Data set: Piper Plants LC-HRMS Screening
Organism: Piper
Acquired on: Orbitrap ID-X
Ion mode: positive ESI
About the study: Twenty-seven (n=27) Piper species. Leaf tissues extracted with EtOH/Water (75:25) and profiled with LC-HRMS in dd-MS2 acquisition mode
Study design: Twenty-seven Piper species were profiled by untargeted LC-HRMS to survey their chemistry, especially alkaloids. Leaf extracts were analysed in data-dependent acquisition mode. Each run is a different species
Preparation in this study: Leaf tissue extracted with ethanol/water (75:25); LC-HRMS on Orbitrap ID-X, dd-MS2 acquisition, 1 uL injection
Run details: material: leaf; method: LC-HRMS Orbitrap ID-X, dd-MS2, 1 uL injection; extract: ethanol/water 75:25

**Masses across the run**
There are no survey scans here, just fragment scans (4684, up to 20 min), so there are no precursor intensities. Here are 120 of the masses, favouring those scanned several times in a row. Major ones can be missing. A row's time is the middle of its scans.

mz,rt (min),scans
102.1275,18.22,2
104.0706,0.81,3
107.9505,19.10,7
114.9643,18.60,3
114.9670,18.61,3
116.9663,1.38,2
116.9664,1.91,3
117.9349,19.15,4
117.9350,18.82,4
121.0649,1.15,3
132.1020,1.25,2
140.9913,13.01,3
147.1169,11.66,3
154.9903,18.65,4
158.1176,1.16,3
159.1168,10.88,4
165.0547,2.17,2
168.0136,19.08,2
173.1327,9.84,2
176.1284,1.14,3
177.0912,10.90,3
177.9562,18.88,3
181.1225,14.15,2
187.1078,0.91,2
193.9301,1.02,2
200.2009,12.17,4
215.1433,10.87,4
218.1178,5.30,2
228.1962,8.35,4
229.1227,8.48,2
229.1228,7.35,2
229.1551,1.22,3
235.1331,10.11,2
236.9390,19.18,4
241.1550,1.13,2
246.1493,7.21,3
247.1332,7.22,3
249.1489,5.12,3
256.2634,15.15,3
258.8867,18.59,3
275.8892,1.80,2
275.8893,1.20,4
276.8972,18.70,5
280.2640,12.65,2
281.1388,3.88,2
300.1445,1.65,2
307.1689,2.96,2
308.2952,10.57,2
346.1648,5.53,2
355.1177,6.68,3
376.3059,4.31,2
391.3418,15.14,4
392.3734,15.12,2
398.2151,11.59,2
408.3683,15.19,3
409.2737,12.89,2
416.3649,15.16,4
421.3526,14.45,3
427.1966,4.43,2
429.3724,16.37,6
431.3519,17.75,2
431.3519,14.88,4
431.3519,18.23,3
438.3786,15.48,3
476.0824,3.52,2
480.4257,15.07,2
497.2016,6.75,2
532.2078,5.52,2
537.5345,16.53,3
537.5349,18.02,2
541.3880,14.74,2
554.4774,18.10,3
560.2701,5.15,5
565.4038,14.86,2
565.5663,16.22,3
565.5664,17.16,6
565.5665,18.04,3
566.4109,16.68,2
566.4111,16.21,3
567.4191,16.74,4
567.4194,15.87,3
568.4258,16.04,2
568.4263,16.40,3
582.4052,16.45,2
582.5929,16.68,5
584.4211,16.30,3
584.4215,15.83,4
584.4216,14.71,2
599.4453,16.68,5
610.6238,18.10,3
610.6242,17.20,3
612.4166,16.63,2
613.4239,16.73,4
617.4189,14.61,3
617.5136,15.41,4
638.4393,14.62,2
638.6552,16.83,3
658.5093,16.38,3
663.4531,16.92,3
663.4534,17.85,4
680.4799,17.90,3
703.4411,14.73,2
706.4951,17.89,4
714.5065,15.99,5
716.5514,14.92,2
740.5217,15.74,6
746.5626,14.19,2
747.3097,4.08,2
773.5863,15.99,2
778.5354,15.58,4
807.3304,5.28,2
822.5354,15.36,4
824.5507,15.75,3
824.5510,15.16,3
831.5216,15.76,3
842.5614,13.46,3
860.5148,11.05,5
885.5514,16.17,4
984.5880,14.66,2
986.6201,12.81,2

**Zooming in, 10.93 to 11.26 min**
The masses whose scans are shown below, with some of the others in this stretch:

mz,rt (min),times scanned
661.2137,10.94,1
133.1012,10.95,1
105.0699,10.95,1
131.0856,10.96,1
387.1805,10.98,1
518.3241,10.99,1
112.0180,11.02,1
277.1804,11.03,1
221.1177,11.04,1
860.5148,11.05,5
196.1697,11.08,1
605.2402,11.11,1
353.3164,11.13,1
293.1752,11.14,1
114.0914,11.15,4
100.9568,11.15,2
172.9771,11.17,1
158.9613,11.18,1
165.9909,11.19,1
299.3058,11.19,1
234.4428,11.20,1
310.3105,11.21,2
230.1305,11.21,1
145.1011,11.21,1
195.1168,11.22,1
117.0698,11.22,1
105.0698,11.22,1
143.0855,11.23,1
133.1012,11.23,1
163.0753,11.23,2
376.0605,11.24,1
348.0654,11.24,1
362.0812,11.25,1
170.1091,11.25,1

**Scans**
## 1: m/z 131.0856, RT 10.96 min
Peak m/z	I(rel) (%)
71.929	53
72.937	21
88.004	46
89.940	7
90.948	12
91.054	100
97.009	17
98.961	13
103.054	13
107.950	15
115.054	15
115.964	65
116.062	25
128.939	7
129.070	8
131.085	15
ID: Ion formula C10H11+; adduct and structure open. Much of the strong signal is not assigned to this ion.

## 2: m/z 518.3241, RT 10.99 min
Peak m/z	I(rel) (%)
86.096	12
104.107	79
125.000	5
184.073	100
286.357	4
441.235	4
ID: LPC 18:3, C26H48NO7P, [M+H]+; lysophosphatidylcholine by its class-specific fragments. The chain is known only by its carbons and double bonds.
Peak formulas, by exact mass:
- m/z 184.073 C5H15NO4P+
- m/z 125.000 C2H6O4P+
- m/z 104.107 C5H14NO+
- m/z 86.096 C5H12N+

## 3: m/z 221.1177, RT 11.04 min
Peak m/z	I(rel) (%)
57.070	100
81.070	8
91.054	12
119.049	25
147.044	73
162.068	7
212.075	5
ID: Ion formula C13H17O3+; adduct and structure open.
Peak formulas, by exact mass:
- m/z 147.044 C9H7O2+ (C4H10O lost)
- m/z 119.049 C8H7O+ (C5H10O2 lost)
- m/z 91.054 C7H7+ (C6H10O3 lost)
- m/z 81.070 C6H9+ (C7H8O3 lost)
- m/z 57.070 C4H9+ (C9H8O3 lost)

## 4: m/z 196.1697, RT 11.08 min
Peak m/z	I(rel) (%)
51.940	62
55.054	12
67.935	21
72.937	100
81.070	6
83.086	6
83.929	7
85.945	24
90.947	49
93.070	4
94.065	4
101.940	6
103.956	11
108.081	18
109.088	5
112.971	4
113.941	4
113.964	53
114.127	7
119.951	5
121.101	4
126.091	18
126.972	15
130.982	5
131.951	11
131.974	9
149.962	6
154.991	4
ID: Ion formula probably C12H22NO+. Much of the strong signal is not assigned to this ion.

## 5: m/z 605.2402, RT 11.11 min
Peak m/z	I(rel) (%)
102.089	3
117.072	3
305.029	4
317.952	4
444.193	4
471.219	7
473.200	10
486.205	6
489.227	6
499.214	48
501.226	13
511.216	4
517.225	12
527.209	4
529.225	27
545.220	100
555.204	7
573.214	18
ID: Ion formula probably C35H33N4O6+.

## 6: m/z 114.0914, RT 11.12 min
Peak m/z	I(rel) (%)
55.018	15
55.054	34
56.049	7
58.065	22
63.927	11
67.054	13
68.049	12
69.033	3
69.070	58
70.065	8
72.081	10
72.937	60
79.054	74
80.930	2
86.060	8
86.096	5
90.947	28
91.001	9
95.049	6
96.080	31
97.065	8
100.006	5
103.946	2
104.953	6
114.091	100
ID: C6H12NO+; most likely C6H11NO as [M+H]+. No structure assigned.
Ranked candidates:
- Caprolactam, OC1=NCCCCC1 as [M+H]+ (12%)
- Aminocaproic acid, NCCCCCC(=O)O as [M+H-H2O]+ (4%)
- Leucine, CC(C)CC(N)C(=O)O as [M+H-H2O]+ (4%)
- 3-iminohexan-2-one, CCCC(=N)C(C)=O as [M+H]+ (3%)
- none of these (77%)
Peak formulas, by exact mass:
- m/z 114.091 C6H12NO+ precursor
- m/z 97.065 C6H9O+ (NH3 lost)
- m/z 96.080 C6H10N+ (H2O lost)
- m/z 86.096 C5H12N+ (CO lost)
- m/z 86.060 C4H8NO+ (C2H4 lost)
- m/z 79.054 C6H7+ (H2O + NH3 lost)
- m/z 72.081 C4H10N+ (C2H2O lost)
- m/z 70.065 C4H8N+ (C2H4O lost)
- m/z 69.070 C5H9+ (CH3NO lost)
- m/z 68.049 C4H6N+ (C2H6O lost)
- m/z 67.054 C5H7+ (CH5NO lost)
- m/z 58.065 C3H8N+ (C3H4O lost)
- m/z 56.049 C3H6N+ (C3H6O lost)
- m/z 55.054 C4H7+ (C2H5NO lost)
- m/z 55.018 C3H3O+ (C3H9N lost)

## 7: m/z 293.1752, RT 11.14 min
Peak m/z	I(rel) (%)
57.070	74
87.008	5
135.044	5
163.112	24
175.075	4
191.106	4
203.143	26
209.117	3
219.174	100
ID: C17H25O4+; most likely C17H24O4 as [M+H]+. No structure assigned.
Ranked candidates for C17H24O4 [M+H]+:
- 3-(3,5-ditert-butyl-4-hydroxyphenyl)-2-oxopropanoic acid, CC(C)(C)c1cc(CC(=O)C(=O)O)cc(C(C)(C)C)c1O (48%)
- none of these (52%)
Peak formulas, by exact mass:
- m/z 219.174 C15H23O+ (C2H2O3 lost)
- m/z 203.143 C14H19O+ (C3H6O3 lost)
- m/z 191.106 C12H15O2+ (C5H10O2 lost)
- m/z 163.112 C11H15O+ (C6H10O3 lost)
- m/z 135.044 C8H7O2+ (C9H18O2 lost)
- m/z 87.008 C3H3O3+
- m/z 57.070 C4H9+

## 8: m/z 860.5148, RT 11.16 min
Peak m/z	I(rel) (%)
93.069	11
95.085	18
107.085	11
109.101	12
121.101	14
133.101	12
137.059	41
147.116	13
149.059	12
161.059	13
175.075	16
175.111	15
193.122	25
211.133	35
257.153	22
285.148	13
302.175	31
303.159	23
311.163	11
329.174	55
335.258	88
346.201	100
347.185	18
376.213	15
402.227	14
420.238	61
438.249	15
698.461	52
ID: Mass differences fit C6H10O5 to 698.461. Small ions: 147.116 C11H15+, 133.101 C10H13+, 121.101 C9H13+, 109.101 C8H13+, 107.085 C8H11+, 95.085 C7H11+, 93.069 C7H9+.

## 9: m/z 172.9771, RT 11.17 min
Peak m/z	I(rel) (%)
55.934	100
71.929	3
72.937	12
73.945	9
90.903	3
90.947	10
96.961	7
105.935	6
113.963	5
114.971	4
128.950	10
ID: Likely inorganic or metal-containing ion.

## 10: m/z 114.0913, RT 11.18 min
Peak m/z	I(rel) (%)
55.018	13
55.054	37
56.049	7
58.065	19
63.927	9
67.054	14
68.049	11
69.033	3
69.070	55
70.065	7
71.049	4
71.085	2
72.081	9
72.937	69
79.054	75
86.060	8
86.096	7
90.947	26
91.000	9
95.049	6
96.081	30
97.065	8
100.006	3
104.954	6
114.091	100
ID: C6H12NO+; most likely C6H11NO as [M+H]+. No structure assigned.
Ranked candidates:
- Caprolactam, OC1=NCCCCC1 as [M+H]+ (12%)
- Aminocaproic acid, NCCCCCC(=O)O as [M+H-H2O]+ (4%)
- Leucine, CC(C)CC(N)C(=O)O as [M+H-H2O]+ (4%)
- 3-iminohexan-2-one, CCCC(=N)C(C)=O as [M+H]+ (3%)
- none of these (77%)
Peak formulas, by exact mass:
- m/z 114.091 C6H12NO+ precursor
- m/z 97.065 C6H9O+ (NH3 lost)
- m/z 96.081 C6H10N+ (H2O lost)
- m/z 86.096 C5H12N+ (CO lost)
- m/z 86.060 C4H8NO+ (C2H4 lost)
- m/z 79.054 C6H7+ (H2O + NH3 lost)
- m/z 72.081 C4H10N+ (C2H2O lost)
- m/z 71.049 C4H7O+ (C2H5N lost)
- m/z 70.065 C4H8N+ (C2H4O lost)
- m/z 69.070 C5H9+ (CH3NO lost)
- m/z 68.049 C4H6N+ (C2H6O lost)
- m/z 67.054 C5H7+ (CH5NO lost)
- m/z 58.065 C3H8N+ (C3H4O lost)
- m/z 56.049 C3H6N+ (C3H6O lost)
- m/z 55.054 C4H7+ (C2H5NO lost)
- m/z 55.018 C3H3O+ (C3H9N lost)

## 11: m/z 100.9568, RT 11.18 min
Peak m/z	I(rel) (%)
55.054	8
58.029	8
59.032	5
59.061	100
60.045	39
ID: Unknown.

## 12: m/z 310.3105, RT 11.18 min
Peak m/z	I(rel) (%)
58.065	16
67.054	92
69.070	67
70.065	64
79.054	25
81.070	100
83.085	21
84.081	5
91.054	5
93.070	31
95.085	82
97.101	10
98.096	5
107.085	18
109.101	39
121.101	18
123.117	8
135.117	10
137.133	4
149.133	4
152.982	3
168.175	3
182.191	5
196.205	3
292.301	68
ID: Ion formula C20H40NO+; adduct and structure open.
Ranked candidates for C20H39NO [M+H]+:
- 2-aminoicos-11-en-3-one, CCCCCCCCC=CCCCCCCCC(=O)C(C)N (16%)
- none of these (84%)
Peak formulas, by exact mass:
- m/z 182.191 C12H24N+ (C8H16O lost)
- m/z 135.117 C10H15+
- m/z 123.117 C9H15+ (C11H25NO lost)
- m/z 121.101 C9H13+
- m/z 109.101 C8H13+
- m/z 107.085 C8H11+
- m/z 98.096 C6H12N+
- m/z 97.101 C7H13+
- m/z 95.085 C7H11+
- m/z 93.070 C7H9+
- m/z 91.054 C7H7+
- m/z 84.081 C5H10N+
- m/z 83.085 C6H11+
- m/z 81.070 C6H9+
- m/z 79.054 C6H7+
- m/z 70.065 C4H8N+
- m/z 69.070 C5H9+
- m/z 67.054 C5H7+
- m/z 58.065 C3H8N+

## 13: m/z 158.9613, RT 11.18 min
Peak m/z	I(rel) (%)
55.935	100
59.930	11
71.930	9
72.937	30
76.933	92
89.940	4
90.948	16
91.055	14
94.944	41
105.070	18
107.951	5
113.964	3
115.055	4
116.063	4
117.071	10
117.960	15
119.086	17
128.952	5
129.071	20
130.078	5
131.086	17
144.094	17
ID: Likely iron adduct ion: FeC3H5NO3+.

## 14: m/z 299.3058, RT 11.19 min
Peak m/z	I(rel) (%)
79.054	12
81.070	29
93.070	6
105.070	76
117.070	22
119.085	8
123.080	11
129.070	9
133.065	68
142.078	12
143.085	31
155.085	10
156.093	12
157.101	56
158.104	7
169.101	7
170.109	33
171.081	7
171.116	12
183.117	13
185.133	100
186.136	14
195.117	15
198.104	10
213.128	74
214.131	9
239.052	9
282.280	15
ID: Small ions: 93.070 C7H9+, 81.070 C6H9+, 79.054 C6H7+.

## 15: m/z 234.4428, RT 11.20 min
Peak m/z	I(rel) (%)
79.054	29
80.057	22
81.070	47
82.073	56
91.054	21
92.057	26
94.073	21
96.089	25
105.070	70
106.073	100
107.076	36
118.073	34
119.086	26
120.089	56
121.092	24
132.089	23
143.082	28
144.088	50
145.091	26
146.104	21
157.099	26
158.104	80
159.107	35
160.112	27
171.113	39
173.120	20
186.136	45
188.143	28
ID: No confident match or formula.

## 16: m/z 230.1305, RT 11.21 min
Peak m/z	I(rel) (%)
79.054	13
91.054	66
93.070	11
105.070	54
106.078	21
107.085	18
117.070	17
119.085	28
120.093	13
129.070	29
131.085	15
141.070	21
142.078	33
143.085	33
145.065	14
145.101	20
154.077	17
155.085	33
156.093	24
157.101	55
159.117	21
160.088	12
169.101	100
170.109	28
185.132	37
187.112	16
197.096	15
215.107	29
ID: Mass differences fit C2H4O2 to 170.109. Small ions: 169.101 C13H13+, 159.117 C12H15+, 157.101 C12H13+, 155.085 C12H11+, 145.101 C11H13+, 143.085 C11H11+, 141.070 C11H9+, 131.085 C10H11+, 129.070 C10H9+, 119.085 C9H11+, 117.070 C9H9+, 107.085 C8H11+, 105.070 C8H9+, 93.070 C7H9+, 91.054 C7H7+, 79.054 C6H7+. Commonly read as 91.054 (benzyl or tropylium), though other structures fit.

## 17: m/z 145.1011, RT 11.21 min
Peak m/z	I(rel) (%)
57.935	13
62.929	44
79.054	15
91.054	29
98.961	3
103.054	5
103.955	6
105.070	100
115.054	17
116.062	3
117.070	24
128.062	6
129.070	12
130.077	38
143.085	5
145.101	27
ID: Ion formula C11H13+; adduct and structure open.
Peak formulas, by exact mass:
- m/z 145.101 C11H13+ precursor
- m/z 130.077 C10H10+•
- m/z 129.070 C10H9+ (CH4 lost)
- m/z 117.070 C9H9+ (C2H4 lost)
- m/z 115.054 C9H7+ (C2H6 lost)
- m/z 105.070 C8H9+ (C3H4 lost)
- m/z 103.054 C8H7+ (C3H6 lost)
- m/z 91.054 C7H7+ (C4H6 lost)
- m/z 79.054 C6H7+ (C5H6 lost)

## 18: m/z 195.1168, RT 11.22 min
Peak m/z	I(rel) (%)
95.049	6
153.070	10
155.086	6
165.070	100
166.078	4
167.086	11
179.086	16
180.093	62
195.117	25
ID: Ion formula C15H15+; adduct and structure open.
Peak formulas, by exact mass:
- m/z 195.117 C15H15+ precursor
- m/z 180.093 C14H12+•
- m/z 179.086 C14H11+ (CH4 lost)
- m/z 167.086 C13H11+ (C2H4 lost)
- m/z 165.070 C13H9+ (C2H6 lost)
- m/z 155.086 C12H11+ (C3H4 lost)
- m/z 153.070 C12H9+ (C3H6 lost)

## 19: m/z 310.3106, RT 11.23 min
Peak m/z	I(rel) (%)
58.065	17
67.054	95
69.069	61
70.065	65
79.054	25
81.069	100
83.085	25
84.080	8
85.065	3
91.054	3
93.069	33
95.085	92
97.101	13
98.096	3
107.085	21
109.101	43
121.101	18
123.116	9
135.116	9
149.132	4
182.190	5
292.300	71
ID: Ion formula C20H40NO+; adduct and structure open.
Ranked candidates for C20H39NO [M+H]+:
- 2-aminoicos-11-en-3-one, CCCCCCCCC=CCCCCCCCC(=O)C(C)N (16%)
- none of these (84%)
Peak formulas, by exact mass:
- m/z 292.300 C20H38N+ (H2O lost)
- m/z 182.190 C12H24N+ (C8H16O lost)
- m/z 149.132 C11H17+
- m/z 135.116 C10H15+
- m/z 123.116 C9H15+ (C11H25NO lost)
- m/z 121.101 C9H13+
- m/z 109.101 C8H13+
- m/z 107.085 C8H11+
- m/z 97.101 C7H13+
- m/z 95.085 C7H11+
- m/z 93.069 C7H9+
- m/z 84.080 C5H10N+
- m/z 83.085 C6H11+
- m/z 81.069 C6H9+
- m/z 79.054 C6H7+
- m/z 70.065 C4H8N+
- m/z 69.069 C5H9+
- m/z 67.054 C5H7+
- m/z 58.065 C3H8N+

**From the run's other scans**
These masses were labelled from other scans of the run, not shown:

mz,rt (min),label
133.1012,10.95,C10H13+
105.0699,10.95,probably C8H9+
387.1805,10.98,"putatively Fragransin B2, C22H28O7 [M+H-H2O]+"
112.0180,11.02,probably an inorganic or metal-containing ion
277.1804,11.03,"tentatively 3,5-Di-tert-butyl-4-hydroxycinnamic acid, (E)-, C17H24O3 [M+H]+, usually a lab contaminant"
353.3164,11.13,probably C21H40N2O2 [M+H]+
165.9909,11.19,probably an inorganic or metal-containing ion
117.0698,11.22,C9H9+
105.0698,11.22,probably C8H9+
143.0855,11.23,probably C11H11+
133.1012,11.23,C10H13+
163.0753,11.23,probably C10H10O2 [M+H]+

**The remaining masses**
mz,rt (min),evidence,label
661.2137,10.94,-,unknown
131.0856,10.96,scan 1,probably C10H11+ (the spectrum may be mixed)
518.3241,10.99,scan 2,"LPC 18:3, C26H48NO7P [M+H]+"
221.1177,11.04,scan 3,C13H17O3+
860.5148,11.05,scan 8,unknown
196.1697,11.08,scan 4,tentatively C12H22NO+ (the spectrum may be mixed)
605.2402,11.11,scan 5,tentatively C35H33N4O6+
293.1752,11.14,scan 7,probably C17H24O4 [M+H]+
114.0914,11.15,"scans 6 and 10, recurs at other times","probably C6H11NO [M+H]+ (perhaps background, or a peak's tail)"
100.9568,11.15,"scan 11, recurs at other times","unknown (perhaps background, or a peak's tail)"
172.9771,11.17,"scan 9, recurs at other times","probably an inorganic or metal-containing ion (perhaps background, or a peak's tail)"
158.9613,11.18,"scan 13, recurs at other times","probably an iron adduct ion (perhaps background, or a peak's tail)"
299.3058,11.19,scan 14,unknown
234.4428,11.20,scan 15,unknown
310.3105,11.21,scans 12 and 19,C20H40NO+
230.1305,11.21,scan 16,unknown
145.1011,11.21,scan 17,C11H13+
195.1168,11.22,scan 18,C15H15+
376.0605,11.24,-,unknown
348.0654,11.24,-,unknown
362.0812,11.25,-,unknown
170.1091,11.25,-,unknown